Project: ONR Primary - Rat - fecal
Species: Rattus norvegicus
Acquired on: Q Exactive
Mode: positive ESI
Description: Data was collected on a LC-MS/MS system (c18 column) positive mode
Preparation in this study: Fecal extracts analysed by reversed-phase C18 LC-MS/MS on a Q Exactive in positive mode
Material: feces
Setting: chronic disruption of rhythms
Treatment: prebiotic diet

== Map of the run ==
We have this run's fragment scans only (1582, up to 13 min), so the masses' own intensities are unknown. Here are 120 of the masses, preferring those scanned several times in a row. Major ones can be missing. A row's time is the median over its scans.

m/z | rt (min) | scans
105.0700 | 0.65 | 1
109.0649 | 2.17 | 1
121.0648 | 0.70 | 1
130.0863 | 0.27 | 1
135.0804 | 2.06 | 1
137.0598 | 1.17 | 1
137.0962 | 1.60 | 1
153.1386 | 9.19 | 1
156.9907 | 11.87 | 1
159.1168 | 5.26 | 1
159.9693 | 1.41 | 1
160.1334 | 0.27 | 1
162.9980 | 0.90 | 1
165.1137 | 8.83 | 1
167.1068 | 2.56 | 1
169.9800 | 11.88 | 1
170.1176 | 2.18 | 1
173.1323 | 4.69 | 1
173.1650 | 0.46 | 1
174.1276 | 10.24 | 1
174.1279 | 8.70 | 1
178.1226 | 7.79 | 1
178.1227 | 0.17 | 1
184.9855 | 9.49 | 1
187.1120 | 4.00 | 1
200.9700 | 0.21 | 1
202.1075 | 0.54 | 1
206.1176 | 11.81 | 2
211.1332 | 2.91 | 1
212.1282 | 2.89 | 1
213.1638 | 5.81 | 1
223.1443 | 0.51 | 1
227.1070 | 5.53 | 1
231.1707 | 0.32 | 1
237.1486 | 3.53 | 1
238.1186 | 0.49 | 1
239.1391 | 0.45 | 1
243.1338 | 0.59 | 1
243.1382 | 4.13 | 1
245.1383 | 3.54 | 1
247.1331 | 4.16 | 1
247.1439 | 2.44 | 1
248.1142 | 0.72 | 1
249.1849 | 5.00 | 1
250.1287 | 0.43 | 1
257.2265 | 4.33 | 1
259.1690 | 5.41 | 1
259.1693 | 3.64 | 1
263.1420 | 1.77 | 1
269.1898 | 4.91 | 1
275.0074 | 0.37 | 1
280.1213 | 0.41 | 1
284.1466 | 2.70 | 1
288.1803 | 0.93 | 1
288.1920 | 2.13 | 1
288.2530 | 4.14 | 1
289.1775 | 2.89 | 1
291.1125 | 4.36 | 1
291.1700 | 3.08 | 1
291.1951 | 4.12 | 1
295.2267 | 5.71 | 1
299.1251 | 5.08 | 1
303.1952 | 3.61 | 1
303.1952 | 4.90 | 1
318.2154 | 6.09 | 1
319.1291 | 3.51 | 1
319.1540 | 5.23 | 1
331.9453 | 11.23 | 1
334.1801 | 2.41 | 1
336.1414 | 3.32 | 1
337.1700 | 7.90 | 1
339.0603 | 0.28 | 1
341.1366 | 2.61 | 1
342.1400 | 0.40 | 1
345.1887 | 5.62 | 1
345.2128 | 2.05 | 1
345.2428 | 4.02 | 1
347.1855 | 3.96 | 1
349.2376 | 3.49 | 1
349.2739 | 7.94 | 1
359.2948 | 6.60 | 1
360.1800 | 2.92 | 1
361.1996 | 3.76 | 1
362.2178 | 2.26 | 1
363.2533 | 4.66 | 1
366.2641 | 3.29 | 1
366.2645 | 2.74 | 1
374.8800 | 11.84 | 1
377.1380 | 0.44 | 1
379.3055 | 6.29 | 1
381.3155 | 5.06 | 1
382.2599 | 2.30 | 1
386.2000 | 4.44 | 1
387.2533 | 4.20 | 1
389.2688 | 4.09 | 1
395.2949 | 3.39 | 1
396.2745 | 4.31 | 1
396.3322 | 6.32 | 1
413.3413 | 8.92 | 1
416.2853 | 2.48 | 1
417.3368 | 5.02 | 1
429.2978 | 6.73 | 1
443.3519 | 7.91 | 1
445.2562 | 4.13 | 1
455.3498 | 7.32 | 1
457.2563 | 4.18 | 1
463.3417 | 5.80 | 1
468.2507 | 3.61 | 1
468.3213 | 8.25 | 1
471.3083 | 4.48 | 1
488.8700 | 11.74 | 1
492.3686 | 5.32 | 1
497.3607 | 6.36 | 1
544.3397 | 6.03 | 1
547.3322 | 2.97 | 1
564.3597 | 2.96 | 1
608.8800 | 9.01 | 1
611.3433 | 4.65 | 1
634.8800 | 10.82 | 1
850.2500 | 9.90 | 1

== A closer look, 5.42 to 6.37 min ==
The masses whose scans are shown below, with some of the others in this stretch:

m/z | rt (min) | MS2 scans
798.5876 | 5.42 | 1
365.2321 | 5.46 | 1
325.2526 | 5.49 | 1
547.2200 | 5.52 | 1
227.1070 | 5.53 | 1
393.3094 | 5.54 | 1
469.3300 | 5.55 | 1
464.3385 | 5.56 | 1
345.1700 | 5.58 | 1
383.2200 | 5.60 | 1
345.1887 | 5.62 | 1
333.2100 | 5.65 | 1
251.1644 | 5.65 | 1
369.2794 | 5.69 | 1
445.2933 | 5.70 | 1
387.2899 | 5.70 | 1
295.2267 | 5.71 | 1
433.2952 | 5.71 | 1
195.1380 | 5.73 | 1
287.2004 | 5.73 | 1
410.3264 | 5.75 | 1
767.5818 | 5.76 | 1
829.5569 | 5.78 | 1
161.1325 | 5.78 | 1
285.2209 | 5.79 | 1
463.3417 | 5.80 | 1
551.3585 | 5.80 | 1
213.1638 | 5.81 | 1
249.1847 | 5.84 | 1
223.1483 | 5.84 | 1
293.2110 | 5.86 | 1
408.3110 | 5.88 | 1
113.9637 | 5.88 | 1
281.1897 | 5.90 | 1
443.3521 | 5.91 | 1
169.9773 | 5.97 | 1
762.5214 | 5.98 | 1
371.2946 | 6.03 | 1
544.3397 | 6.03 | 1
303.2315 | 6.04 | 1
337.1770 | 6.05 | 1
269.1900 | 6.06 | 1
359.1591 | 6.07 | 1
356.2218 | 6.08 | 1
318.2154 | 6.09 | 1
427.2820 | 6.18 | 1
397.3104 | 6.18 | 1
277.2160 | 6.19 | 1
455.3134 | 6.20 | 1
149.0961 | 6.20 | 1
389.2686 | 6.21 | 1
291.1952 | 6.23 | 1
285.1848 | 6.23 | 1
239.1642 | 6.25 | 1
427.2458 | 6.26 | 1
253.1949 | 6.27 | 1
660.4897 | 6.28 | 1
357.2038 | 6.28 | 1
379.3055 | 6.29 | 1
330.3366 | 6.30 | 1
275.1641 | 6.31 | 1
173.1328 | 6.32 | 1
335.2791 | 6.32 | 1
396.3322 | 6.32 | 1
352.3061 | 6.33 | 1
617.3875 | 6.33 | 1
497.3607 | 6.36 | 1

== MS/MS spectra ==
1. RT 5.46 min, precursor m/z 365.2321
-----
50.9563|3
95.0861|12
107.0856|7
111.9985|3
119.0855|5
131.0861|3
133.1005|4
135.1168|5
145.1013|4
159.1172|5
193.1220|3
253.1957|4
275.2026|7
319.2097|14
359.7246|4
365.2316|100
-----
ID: Tentative composition C21H33O5+. Estimated probability 0.65.
Annotated peaks: 95.0861: C7H11+; 107.0856: C8H11+; 119.0855: C9H11+; 131.0861: C10H11+; 133.1005: C10H13+; 135.1168: C10H15+; 145.1013: C11H13+; 159.1172: C12H15+; 193.1220: C12H17O2+ (loss of C9H16O3); 253.1957: C19H25+; 365.2316: C21H33O5+ (precursor)

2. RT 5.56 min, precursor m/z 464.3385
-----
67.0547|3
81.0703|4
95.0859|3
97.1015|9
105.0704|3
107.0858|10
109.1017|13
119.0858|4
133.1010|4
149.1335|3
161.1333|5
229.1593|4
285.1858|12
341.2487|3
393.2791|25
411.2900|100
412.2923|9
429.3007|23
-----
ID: Likely formula C27H42O5 ([M+NH4]+, ion C27H46NO5+). Estimated probability 0.83. Likely class: Steroids and steroid derivatives.
Annotated peaks: 81.0703: C6H9+; 97.1015: C7H13+; 107.0858: C8H11+; 109.1017: C8H13+; 161.1333: C12H17+; 229.1593: C16H21O+; 393.2791: C27H37O2+; 411.2900: C27H39O3+ (loss of 2 H2O + NH3); 429.3007: C27H41O4+ (loss of H2O + NH3)

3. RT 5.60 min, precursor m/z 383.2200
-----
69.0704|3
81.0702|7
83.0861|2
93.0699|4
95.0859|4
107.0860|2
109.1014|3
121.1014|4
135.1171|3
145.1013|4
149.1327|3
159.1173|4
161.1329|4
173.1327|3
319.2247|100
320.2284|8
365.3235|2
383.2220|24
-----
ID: Tentative composition C22H32NaO4+. Another ion of the same compound would help confirm this.

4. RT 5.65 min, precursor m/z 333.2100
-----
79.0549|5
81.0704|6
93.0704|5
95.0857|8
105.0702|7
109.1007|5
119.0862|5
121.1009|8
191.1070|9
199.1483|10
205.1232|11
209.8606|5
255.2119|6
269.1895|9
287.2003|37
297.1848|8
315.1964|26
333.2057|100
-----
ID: Fragments with one fitting formula: 121.1009 C9H13+, 119.0862 C9H11+, 105.0702 C8H9+, 95.0857 C7H11+, 93.0704 C7H9+, 81.0704 C6H9+, 79.0549 C6H7+.

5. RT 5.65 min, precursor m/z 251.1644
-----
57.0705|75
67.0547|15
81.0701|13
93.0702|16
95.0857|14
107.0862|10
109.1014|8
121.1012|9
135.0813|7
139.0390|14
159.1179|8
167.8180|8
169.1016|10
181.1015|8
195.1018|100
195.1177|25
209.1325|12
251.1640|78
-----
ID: Likely formula C15H22O3 ([M+H]+, ion C15H23O3+). Estimated probability 0.90.
Chance of each structure for C15H22O3 [M+H]+: 3,5-Di-Tert-Butyl-4-Hydroxybenzoic Acid, CC(C)(C)c1cc(C(=O)O)cc(C(C)(C)C)c1O (20%); other (80%)
Annotated peaks: 57.0705: C4H9+ (loss of C11H14O3); 67.0547: C5H7+ (loss of C10H16O3); 81.0701: C6H9+ (loss of C9H14O3); 93.0702: C7H9+ (loss of C8H14O3); 95.0857: C7H11+ (loss of C8H12O3); 107.0862: C8H11+ (loss of C7H12O3); 109.1014: C8H13+ (loss of C7H10O3); 121.1012: C9H13+ (loss of C6H10O3); 135.0813: C9H11O+ (loss of C6H12O2); 139.0390: C7H7O3+ (loss of C8H16); 159.1179: C12H15+ (loss of C3H8O3); 169.1016: C13H13+; 181.1015: C14H13+; 195.1018: C11H15O3+ (loss of C4H8); 251.1640: C15H23O3+ (precursor)

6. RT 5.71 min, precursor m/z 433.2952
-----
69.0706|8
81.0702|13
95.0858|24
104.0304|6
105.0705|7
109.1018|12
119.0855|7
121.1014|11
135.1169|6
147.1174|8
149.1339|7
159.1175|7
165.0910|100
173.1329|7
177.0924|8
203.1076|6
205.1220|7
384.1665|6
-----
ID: Ion formula C26H41O5+; adduct and structure open. Estimated probability 0.99.
Annotated peaks: 69.0706: C5H9+; 81.0702: C6H9+; 95.0858: C7H11+; 105.0705: C8H9+; 109.1018: C8H13+; 119.0855: C9H11+; 121.1014: C9H13+; 135.1169: C10H15+; 147.1174: C11H15+; 159.1175: C12H15+; 165.0910: C10H13O2+; 173.1329: C13H17+; 203.1076: C13H15O2+; 205.1220: C13H17O2+

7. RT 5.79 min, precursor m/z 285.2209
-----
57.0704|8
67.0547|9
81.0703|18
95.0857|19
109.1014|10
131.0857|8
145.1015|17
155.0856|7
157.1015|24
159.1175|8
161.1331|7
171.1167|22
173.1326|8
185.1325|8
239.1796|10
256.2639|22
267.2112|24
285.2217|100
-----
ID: Ion formula C20H29O+; adduct and structure open. Estimated probability 1.00.
Annotated peaks: 57.0704: C4H9+; 67.0547: C5H7+; 81.0703: C6H9+; 95.0857: C7H11+ (loss of C13H18O); 109.1014: C8H13+ (loss of C12H16O); 131.0857: C10H11+ (loss of C10H18O); 145.1015: C11H13+ (loss of C9H16O); 155.0856: C12H11+ (loss of C8H18O); 157.1015: C12H13+ (loss of C8H16O); 159.1175: C12H15+ (loss of C8H14O); 161.1331: C12H17+ (loss of C8H12O); 171.1167: C13H15+ (loss of C7H14O); 173.1326: C13H17+ (loss of C7H12O); 185.1325: C14H17+ (loss of C6H12O); 239.1796: C18H23+ (loss of C2H6O); 267.2112: C20H27+ (loss of H2O); 285.2217: C20H29O+ (precursor)

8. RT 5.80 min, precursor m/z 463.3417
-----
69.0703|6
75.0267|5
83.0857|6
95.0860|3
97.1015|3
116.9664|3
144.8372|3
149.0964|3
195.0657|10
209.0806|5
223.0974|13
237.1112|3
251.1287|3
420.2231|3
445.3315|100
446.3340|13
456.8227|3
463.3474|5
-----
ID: Tentative composition C28H47O5+. Estimated probability 0.66.
Annotated peaks: 69.0703: C5H9+; 83.0857: C6H11+; 195.0657: C10H11O4+; 209.0806: C11H13O4+; 223.0974: C12H15O4+; 445.3315: C28H45O4+ (loss of H2O); 463.3474: C28H47O5+ (precursor)

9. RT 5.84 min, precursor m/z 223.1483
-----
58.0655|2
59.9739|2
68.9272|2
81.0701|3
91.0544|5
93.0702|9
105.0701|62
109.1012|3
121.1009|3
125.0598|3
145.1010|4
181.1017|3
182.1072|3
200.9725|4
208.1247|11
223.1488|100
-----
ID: Ion formula C17H19+; adduct and structure open. Estimated probability 0.95.
Annotated peaks: 81.0701: C6H9+ (loss of C11H10); 91.0544: C7H7+ (loss of C10H12); 93.0702: C7H9+ (loss of C10H10); 105.0701: C8H9+ (loss of C9H10); 109.1012: C8H13+ (loss of C9H6); 121.1009: C9H13+ (loss of C8H6); 145.1010: C11H13+ (loss of C6H6); 181.1017: C14H13+ (loss of C3H6); 208.1247: C16H16+•; 223.1488: C17H19+ (precursor)

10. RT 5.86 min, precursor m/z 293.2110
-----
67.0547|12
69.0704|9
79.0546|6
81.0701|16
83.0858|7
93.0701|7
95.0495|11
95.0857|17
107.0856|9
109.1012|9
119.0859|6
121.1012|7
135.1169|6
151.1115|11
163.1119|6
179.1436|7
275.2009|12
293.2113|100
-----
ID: Ion formula C18H29O3+; adduct and structure open. Estimated probability 1.00. Likely class: Fatty Acyls.
Annotated peaks: 67.0547: C5H7+; 69.0704: C5H9+; 79.0546: C6H7+; 81.0701: C6H9+; 83.0858: C6H11+; 93.0701: C7H9+; 95.0495: C6H7O+ (loss of C12H22O2); 95.0857: C7H11+ (loss of C11H18O3); 107.0856: C8H11+ (loss of C10H18O3); 109.1012: C8H13+ (loss of C10H16O3); 119.0859: C9H11+ (loss of C9H18O3); 121.1012: C9H13+ (loss of C9H16O3); 135.1169: C10H15+ (loss of C8H14O3); 151.1115: C10H15O+ (loss of C8H14O2); 163.1119: C11H15O+ (loss of C7H14O2); 179.1436: C12H19O+ (loss of C6H10O2); 275.2009: C18H27O2+ (loss of H2O); 293.2113: C18H29O3+ (precursor)

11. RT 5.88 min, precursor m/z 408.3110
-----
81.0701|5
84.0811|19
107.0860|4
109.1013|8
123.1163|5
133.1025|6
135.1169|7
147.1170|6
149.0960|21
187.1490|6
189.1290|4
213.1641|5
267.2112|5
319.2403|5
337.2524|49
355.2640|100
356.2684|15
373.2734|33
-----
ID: Likely formula C24H38O4 ([M+NH4]+, ion C24H42NO4+). Estimated probability 0.91. Likely class: Steroids and steroid derivatives.
Chance of each structure for C24H38O4 [M+NH4]+: 3a,7k-chenodeoxy-cholic-acid, CC(CCC(=O)O)C1CCC2C3C(=O)CC4CC(O)CCC4(C)C3CCC12C (22%); CC(CCC(=O)O)C1CCC2C3CC(=O)C4CC(O)CCC4(C)C3CCC12C (10%); Apocholic acid, CC(CCC(=O)O)C1CCC2=C3CCC4CC(O)CCC4(C)C3CC(O)C21C (9%); other (59%)
Annotated peaks: 81.0701: C6H9+; 107.0860: C8H11+; 109.1013: C8H13+; 123.1163: C9H15+; 135.1169: C10H15+; 147.1170: C11H15+; 149.0960: C10H13O+; 187.1490: C14H19+; 213.1641: C16H21+; 337.2524: C24H33O+; 355.2640: C24H35O2+ (loss of 2 H2O + NH3); 373.2734: C24H37O3+ (loss of H2O + NH3)

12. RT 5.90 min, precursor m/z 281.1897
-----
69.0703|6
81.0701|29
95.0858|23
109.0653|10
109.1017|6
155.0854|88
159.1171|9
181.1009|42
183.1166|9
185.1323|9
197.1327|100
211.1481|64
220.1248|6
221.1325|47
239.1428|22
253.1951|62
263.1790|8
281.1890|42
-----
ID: Ion formula C20H25O+; adduct and structure open. Estimated probability 1.00. Likely class: Prenol lipids.
Annotated peaks: 69.0703: C5H9+; 81.0701: C6H9+; 95.0858: C7H11+ (loss of C13H14O); 109.0653: C7H9O+ (loss of C13H16); 109.1017: C8H13+ (loss of C12H12O); 155.0854: C12H11+ (loss of C8H14O); 159.1171: C12H15+ (loss of C8H10O); 181.1009: C14H13+ (loss of C6H12O); 183.1166: C14H15+ (loss of C6H10O); 185.1323: C14H17+ (loss of C6H8O); 197.1327: C15H17+ (loss of C5H8O); 211.1481: C16H19+ (loss of C4H6O); 221.1325: C17H17+ (loss of C3H8O); 239.1428: C17H19O+ (loss of C3H6); 253.1951: C19H25+ (loss of CO); 263.1790: C20H23+ (loss of H2O); 281.1890: C20H25O+ (precursor)

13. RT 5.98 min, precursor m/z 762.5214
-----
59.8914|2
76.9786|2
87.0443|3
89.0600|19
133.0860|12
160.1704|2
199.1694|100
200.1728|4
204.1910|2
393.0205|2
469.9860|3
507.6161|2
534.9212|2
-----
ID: Likely CCCCCCCCCC(=O)OCCOCCOCCOCCOCCOCCOCCOCCOCCOCCOCCOCCOCCO (C36H72O15, [M+NH4]+). Estimated probability 0.71. Likely class: Fatty Acyls.
Chance of each structure for C36H72O15 [M+NH4]+: CCCCCCCCCC(=O)OCCOCCOCCOCCOCCOCCOCCOCCOCCOCCOCCOCCOCCO (71%); other (29%)
Annotated peaks: 89.0600: C4H9O2+; 133.0860: C6H13O3+; 199.1694: C12H23O2+

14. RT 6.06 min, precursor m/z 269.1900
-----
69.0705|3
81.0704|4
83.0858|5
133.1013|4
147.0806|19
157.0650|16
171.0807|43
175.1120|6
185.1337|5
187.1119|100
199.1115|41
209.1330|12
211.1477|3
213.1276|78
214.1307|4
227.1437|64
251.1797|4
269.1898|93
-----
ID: Ion formula C19H25O+; adduct and structure open. Estimated probability 1.00. Likely class: Prenol lipids.
Annotated peaks: 83.0858: C6H11+ (loss of C13H14O); 147.0806: C10H11O+ (loss of C9H14); 157.0650: C11H9O+ (loss of C8H16); 171.0807: C12H11O+ (loss of C7H14); 175.1120: C12H15O+ (loss of C7H10); 185.1337: C14H17+ (loss of C5H8O); 187.1119: C13H15O+ (loss of C6H10); 199.1115: C14H15O+ (loss of C5H10); 209.1330: C16H17+ (loss of C3H8O); 213.1276: C15H17O+ (loss of C4H8); 227.1437: C16H19O+ (loss of C3H6); 269.1898: C19H25O+ (precursor)

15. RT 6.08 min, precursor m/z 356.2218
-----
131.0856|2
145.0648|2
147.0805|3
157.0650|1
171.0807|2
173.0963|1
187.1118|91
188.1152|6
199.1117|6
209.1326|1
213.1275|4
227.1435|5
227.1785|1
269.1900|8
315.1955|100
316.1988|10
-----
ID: Tentative composition C22H30NO3+. Estimated probability 0.76. Likely class: Prenol lipids.
Annotated peaks: 187.1118: C13H15O+ (loss of C9H15NO2); 199.1117: C14H15O+ (loss of C8H15NO2); 213.1275: C15H17O+ (loss of C7H13NO2); 227.1435: C16H19O+ (loss of C6H11NO2); 269.1900: C19H25O+ (loss of C3H5NO2); 315.1955: C20H27O3+ (loss of C2H3N)

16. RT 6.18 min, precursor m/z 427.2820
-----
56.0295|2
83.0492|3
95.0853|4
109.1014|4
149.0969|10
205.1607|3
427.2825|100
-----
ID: [M+Na]+ of C25H40O4: methyl (3alpha)-3-hydroxy-12-oxocholan-24-oate, COC(=O)CCC(C)C1CCC2C3CCC4CC(O)CCC4(C)C3CC(=O)C12C, or an isomer much like it. Estimated probability 0.90. Likely class: Steroids and steroid derivatives. Another ion of the same compound would help confirm this.
Annotated peaks: 83.0492: C5H7O+; 95.0853: C7H11+; 109.1014: C8H13+; 149.0969: C10H13O+; 427.2825: C25H40NaO4+ (precursor)

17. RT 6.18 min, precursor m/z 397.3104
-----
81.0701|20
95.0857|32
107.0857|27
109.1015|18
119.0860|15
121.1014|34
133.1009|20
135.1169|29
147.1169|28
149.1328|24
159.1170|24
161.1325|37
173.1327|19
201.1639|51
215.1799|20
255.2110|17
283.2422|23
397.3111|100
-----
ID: Ion formula C27H41O2+; adduct and structure open. Estimated probability 1.00. Likely class: Steroids and steroid derivatives.
Annotated peaks: 81.0701: C6H9+; 95.0857: C7H11+; 107.0857: C8H11+; 109.1015: C8H13+; 119.0860: C9H11+; 121.1014: C9H13+; 133.1009: C10H13+; 135.1169: C10H15+; 147.1169: C11H15+; 149.1328: C11H17+; 159.1170: C12H15+; 161.1325: C12H17+; 173.1327: C13H17+; 201.1639: C15H21+ (loss of C12H20O2); 215.1799: C16H23+ (loss of C11H18O2); 255.2110: C19H27+ (loss of C8H14O2); 283.2422: C21H31+ (loss of C6H10O2); 397.3111: C27H41O2+ (precursor)

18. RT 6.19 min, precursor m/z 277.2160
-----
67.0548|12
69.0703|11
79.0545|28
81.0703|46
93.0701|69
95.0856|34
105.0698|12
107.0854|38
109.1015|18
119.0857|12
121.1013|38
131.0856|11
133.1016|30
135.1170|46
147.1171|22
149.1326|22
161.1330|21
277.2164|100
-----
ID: Ion formula C18H29O2+; adduct and structure open. Estimated probability 1.00.
Annotated peaks: 67.0548: C5H7+; 69.0703: C5H9+; 79.0545: C6H7+ (loss of C12H22O2); 81.0703: C6H9+ (loss of C12H20O2); 93.0701: C7H9+ (loss of C11H20O2); 95.0856: C7H11+ (loss of C11H18O2); 105.0698: C8H9+ (loss of C10H20O2); 107.0854: C8H11+ (loss of C10H18O2); 109.1015: C8H13+ (loss of C10H16O2); 119.0857: C9H11+ (loss of C9H18O2); 121.1013: C9H13+ (loss of C9H16O2); 131.0856: C10H11+ (loss of C8H18O2); 133.1016: C10H13+ (loss of C8H16O2); 135.1170: C10H15+ (loss of C8H14O2); 147.1171: C11H15+ (loss of C7H14O2); 149.1326: C11H17+ (loss of C7H12O2); 161.1330: C12H17+ (loss of C6H12O2); 277.2164: C18H29O2+ (precursor)

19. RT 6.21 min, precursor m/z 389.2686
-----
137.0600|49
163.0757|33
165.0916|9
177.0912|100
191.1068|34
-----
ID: Ion formula C24H37O4+; adduct and structure open. Estimated probability 0.96.
Annotated peaks: 137.0600: C8H9O2+; 163.0757: C10H11O2+; 165.0916: C10H13O2+; 177.0912: C11H13O2+; 191.1068: C12H15O2+ (loss of C12H22O2)

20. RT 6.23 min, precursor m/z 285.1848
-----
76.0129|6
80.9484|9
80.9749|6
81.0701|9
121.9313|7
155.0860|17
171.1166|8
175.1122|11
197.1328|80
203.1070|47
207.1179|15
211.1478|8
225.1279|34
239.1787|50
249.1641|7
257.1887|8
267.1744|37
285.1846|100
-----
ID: Ion formula C19H25O2+; adduct and structure open. Estimated probability 1.00.
Annotated peaks: 81.0701: C6H9+; 155.0860: C12H11+ (loss of C7H14O2); 171.1166: C13H15+ (loss of C6H10O2); 175.1122: C12H15O+ (loss of C7H10O); 197.1328: C15H17+ (loss of C4H8O2); 203.1070: C13H15O2+ (loss of C6H10); 207.1179: C16H15+; 211.1478: C16H19+ (loss of C3H6O2); 225.1279: C16H17O+ (loss of C3H8O); 249.1641: C19H21+ (loss of 2 H2O); 267.1744: C19H23O+ (loss of H2O); 285.1846: C19H25O2+ (precursor)

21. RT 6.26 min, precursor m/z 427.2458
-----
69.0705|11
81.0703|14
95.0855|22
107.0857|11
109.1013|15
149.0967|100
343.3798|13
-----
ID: Ranked ion formulas (unconfirmed): C19H40O8P+ 0.54; C24H36NaO5+ 0.15. If right, neutral C19H39O8P, [M+H]+. Assuming C19H40O8P+: fragments: 149.0967 C10H13O+, 109.1013 C8H13+, 107.0857 C8H11+, 95.0855 C7H11+, 81.0703 C6H9+, 69.0705 C5H9+.

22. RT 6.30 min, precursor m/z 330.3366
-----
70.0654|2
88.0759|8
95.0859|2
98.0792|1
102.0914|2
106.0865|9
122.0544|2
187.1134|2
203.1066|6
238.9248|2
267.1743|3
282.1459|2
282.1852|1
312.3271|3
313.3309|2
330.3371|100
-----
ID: Ion formula C20H44NO2+; adduct and structure open. Estimated probability 0.97.
Annotated peaks: 70.0654: C4H8N+; 88.0759: C4H10NO+; 95.0859: C7H11+; 102.0914: C5H12NO+; 106.0865: C4H12NO2+; 312.3271: C20H42NO+ (loss of H2O); 330.3371: C20H44NO2+ (precursor)

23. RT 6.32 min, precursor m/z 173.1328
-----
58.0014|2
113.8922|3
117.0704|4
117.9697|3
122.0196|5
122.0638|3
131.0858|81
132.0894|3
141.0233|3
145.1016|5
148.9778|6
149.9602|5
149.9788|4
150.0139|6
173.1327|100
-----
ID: Ion formula C13H17+; adduct and structure open. Estimated probability 0.99.
Annotated peaks: 117.0704: C9H9+ (loss of C4H8); 131.0858: C10H11+ (loss of C3H6); 145.1016: C11H13+ (loss of C2H4); 173.1327: C13H17+ (precursor)

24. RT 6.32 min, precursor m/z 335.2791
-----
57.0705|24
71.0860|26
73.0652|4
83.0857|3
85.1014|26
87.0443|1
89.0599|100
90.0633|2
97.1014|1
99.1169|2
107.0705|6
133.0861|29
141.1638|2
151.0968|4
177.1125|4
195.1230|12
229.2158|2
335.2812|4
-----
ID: Ion formula C18H39O5+; adduct and structure open. Estimated probability 1.00. Likely class: Organooxygen compounds.
Annotated peaks: 57.0705: C4H9+; 71.0860: C5H11+; 85.1014: C6H13+; 107.0705: C4H11O3+; 195.1230: C8H19O5+ (loss of C10H20); 335.2812: C18H39O5+ (precursor)

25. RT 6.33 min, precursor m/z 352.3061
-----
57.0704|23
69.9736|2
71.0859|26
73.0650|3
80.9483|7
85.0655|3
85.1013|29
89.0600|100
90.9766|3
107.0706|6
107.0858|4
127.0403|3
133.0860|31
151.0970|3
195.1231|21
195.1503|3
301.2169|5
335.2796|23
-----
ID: Tentatively 2-[2-[2-(2-decoxyethoxy)ethoxy]ethoxy]ethanol, CCCCCCCCCCOCCOCCOCCOCCO or a related isomer (C18H38O5, [M+NH4]+). Estimated probability 0.61. Likely class: Organooxygen compounds.
Annotated peaks: 57.0704: C4H9+; 71.0859: C5H11+; 85.1013: C6H13+; 107.0706: C4H11O3+; 195.1231: C8H19O5+ (loss of C10H23N); 335.2796: C18H39O5+ (loss of NH3)

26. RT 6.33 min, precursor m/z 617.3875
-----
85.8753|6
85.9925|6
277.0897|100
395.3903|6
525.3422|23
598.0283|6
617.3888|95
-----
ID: Ranked ion formulas (unconfirmed): C36H57O6S+ 0.24.

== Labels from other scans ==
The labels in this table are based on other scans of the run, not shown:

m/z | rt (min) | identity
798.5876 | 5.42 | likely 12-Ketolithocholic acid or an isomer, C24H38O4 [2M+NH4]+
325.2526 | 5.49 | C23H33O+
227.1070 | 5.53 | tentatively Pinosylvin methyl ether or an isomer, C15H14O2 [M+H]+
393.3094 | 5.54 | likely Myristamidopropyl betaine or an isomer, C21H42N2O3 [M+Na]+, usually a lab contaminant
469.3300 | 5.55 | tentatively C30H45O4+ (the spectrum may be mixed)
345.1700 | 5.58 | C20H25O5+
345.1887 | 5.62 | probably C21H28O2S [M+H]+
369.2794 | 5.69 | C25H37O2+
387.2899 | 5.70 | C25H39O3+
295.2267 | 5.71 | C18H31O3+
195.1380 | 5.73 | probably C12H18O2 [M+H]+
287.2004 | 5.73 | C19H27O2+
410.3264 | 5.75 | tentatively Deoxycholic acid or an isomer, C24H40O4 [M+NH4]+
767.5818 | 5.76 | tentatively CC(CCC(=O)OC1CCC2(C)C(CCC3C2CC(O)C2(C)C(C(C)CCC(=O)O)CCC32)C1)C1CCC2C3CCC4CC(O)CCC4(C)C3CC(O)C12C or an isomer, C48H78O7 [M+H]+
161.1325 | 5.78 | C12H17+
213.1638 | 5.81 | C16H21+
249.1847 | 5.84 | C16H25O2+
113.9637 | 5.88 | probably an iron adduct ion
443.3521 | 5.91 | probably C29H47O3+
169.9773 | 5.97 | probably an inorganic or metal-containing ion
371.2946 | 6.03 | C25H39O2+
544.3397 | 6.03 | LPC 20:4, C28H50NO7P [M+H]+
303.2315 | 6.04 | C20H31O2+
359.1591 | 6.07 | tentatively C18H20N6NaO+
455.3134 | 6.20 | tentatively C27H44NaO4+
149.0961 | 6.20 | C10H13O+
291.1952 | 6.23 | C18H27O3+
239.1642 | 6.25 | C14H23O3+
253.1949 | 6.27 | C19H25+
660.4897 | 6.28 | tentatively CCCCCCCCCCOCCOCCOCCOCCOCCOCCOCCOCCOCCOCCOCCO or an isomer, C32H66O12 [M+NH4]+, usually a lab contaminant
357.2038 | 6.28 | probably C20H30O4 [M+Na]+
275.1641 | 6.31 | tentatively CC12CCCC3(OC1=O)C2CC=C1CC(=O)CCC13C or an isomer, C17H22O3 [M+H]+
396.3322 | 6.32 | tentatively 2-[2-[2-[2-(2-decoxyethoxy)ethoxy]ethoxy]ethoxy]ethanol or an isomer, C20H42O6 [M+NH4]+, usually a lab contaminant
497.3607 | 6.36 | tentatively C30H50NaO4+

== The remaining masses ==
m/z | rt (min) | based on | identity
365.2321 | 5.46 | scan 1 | tentatively C21H33O5+
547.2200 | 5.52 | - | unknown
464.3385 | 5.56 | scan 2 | probably C27H42O5 [M+NH4]+
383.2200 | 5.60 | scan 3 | tentatively C22H32NaO4+
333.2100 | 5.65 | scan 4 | unknown
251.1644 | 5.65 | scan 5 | probably C15H22O3 [M+H]+
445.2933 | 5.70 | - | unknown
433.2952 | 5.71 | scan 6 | C26H41O5+
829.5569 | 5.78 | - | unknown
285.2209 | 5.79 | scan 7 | C20H29O+
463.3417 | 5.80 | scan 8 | tentatively C28H47O5+
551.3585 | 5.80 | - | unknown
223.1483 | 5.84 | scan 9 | C17H19+
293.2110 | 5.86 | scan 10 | C18H29O3+
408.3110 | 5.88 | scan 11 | probably C24H38O4 [M+NH4]+
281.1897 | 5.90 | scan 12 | C20H25O+
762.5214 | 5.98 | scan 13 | likely CCCCCCCCCC(=O)OCCOCCOCCOCCOCCOCCOCCOCCOCCOCCOCCOCCOCCO, C36H72O15 [M+NH4]+, usually a lab contaminant
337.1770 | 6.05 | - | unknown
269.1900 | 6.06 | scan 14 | C19H25O+
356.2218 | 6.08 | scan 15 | tentatively C22H30NO3+
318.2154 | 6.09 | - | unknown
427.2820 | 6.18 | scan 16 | likely methyl (3alpha)-3-hydroxy-12-oxocholan-24-oate or an isomer, C25H40O4 [M+Na]+
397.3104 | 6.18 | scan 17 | C27H41O2+
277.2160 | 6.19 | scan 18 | C18H29O2+
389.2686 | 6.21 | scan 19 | C24H37O4+
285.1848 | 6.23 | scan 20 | C19H25O2+
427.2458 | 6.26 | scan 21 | unknown
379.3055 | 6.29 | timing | probably [M+H]+ of the molecule that gives 396.3322 (C20H42O6), usually a lab contaminant
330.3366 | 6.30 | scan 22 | C20H44NO2+
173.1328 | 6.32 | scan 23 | C13H17+
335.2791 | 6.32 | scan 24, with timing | probably [M+H]+ of the molecule that gives 352.3061 (C18H38O5), usually a lab contaminant
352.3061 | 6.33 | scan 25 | tentatively 2-[2-[2-(2-decoxyethoxy)ethoxy]ethoxy]ethanol or an isomer, C18H38O5 [M+NH4]+, usually a lab contaminant
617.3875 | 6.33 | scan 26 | unknown

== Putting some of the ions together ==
- At 6.32 min, 2 masses probably come from one molecule, tentatively 2-[2-[2-[2-(2-decoxyethoxy)ethoxy]ethoxy]ethoxy]ethanol or an isomer (C20H42O6), usually a lab contaminant: 396.3322 [M+NH4]+ and 379.3055 [M+H]+.
- At 6.33 min, 2 masses probably come from one molecule, tentatively 2-[2-[2-(2-decoxyethoxy)ethoxy]ethoxy]ethanol or an isomer (C18H38O5), usually a lab contaminant: 352.3061 [M+NH4]+ and 335.2791 [M+H]+.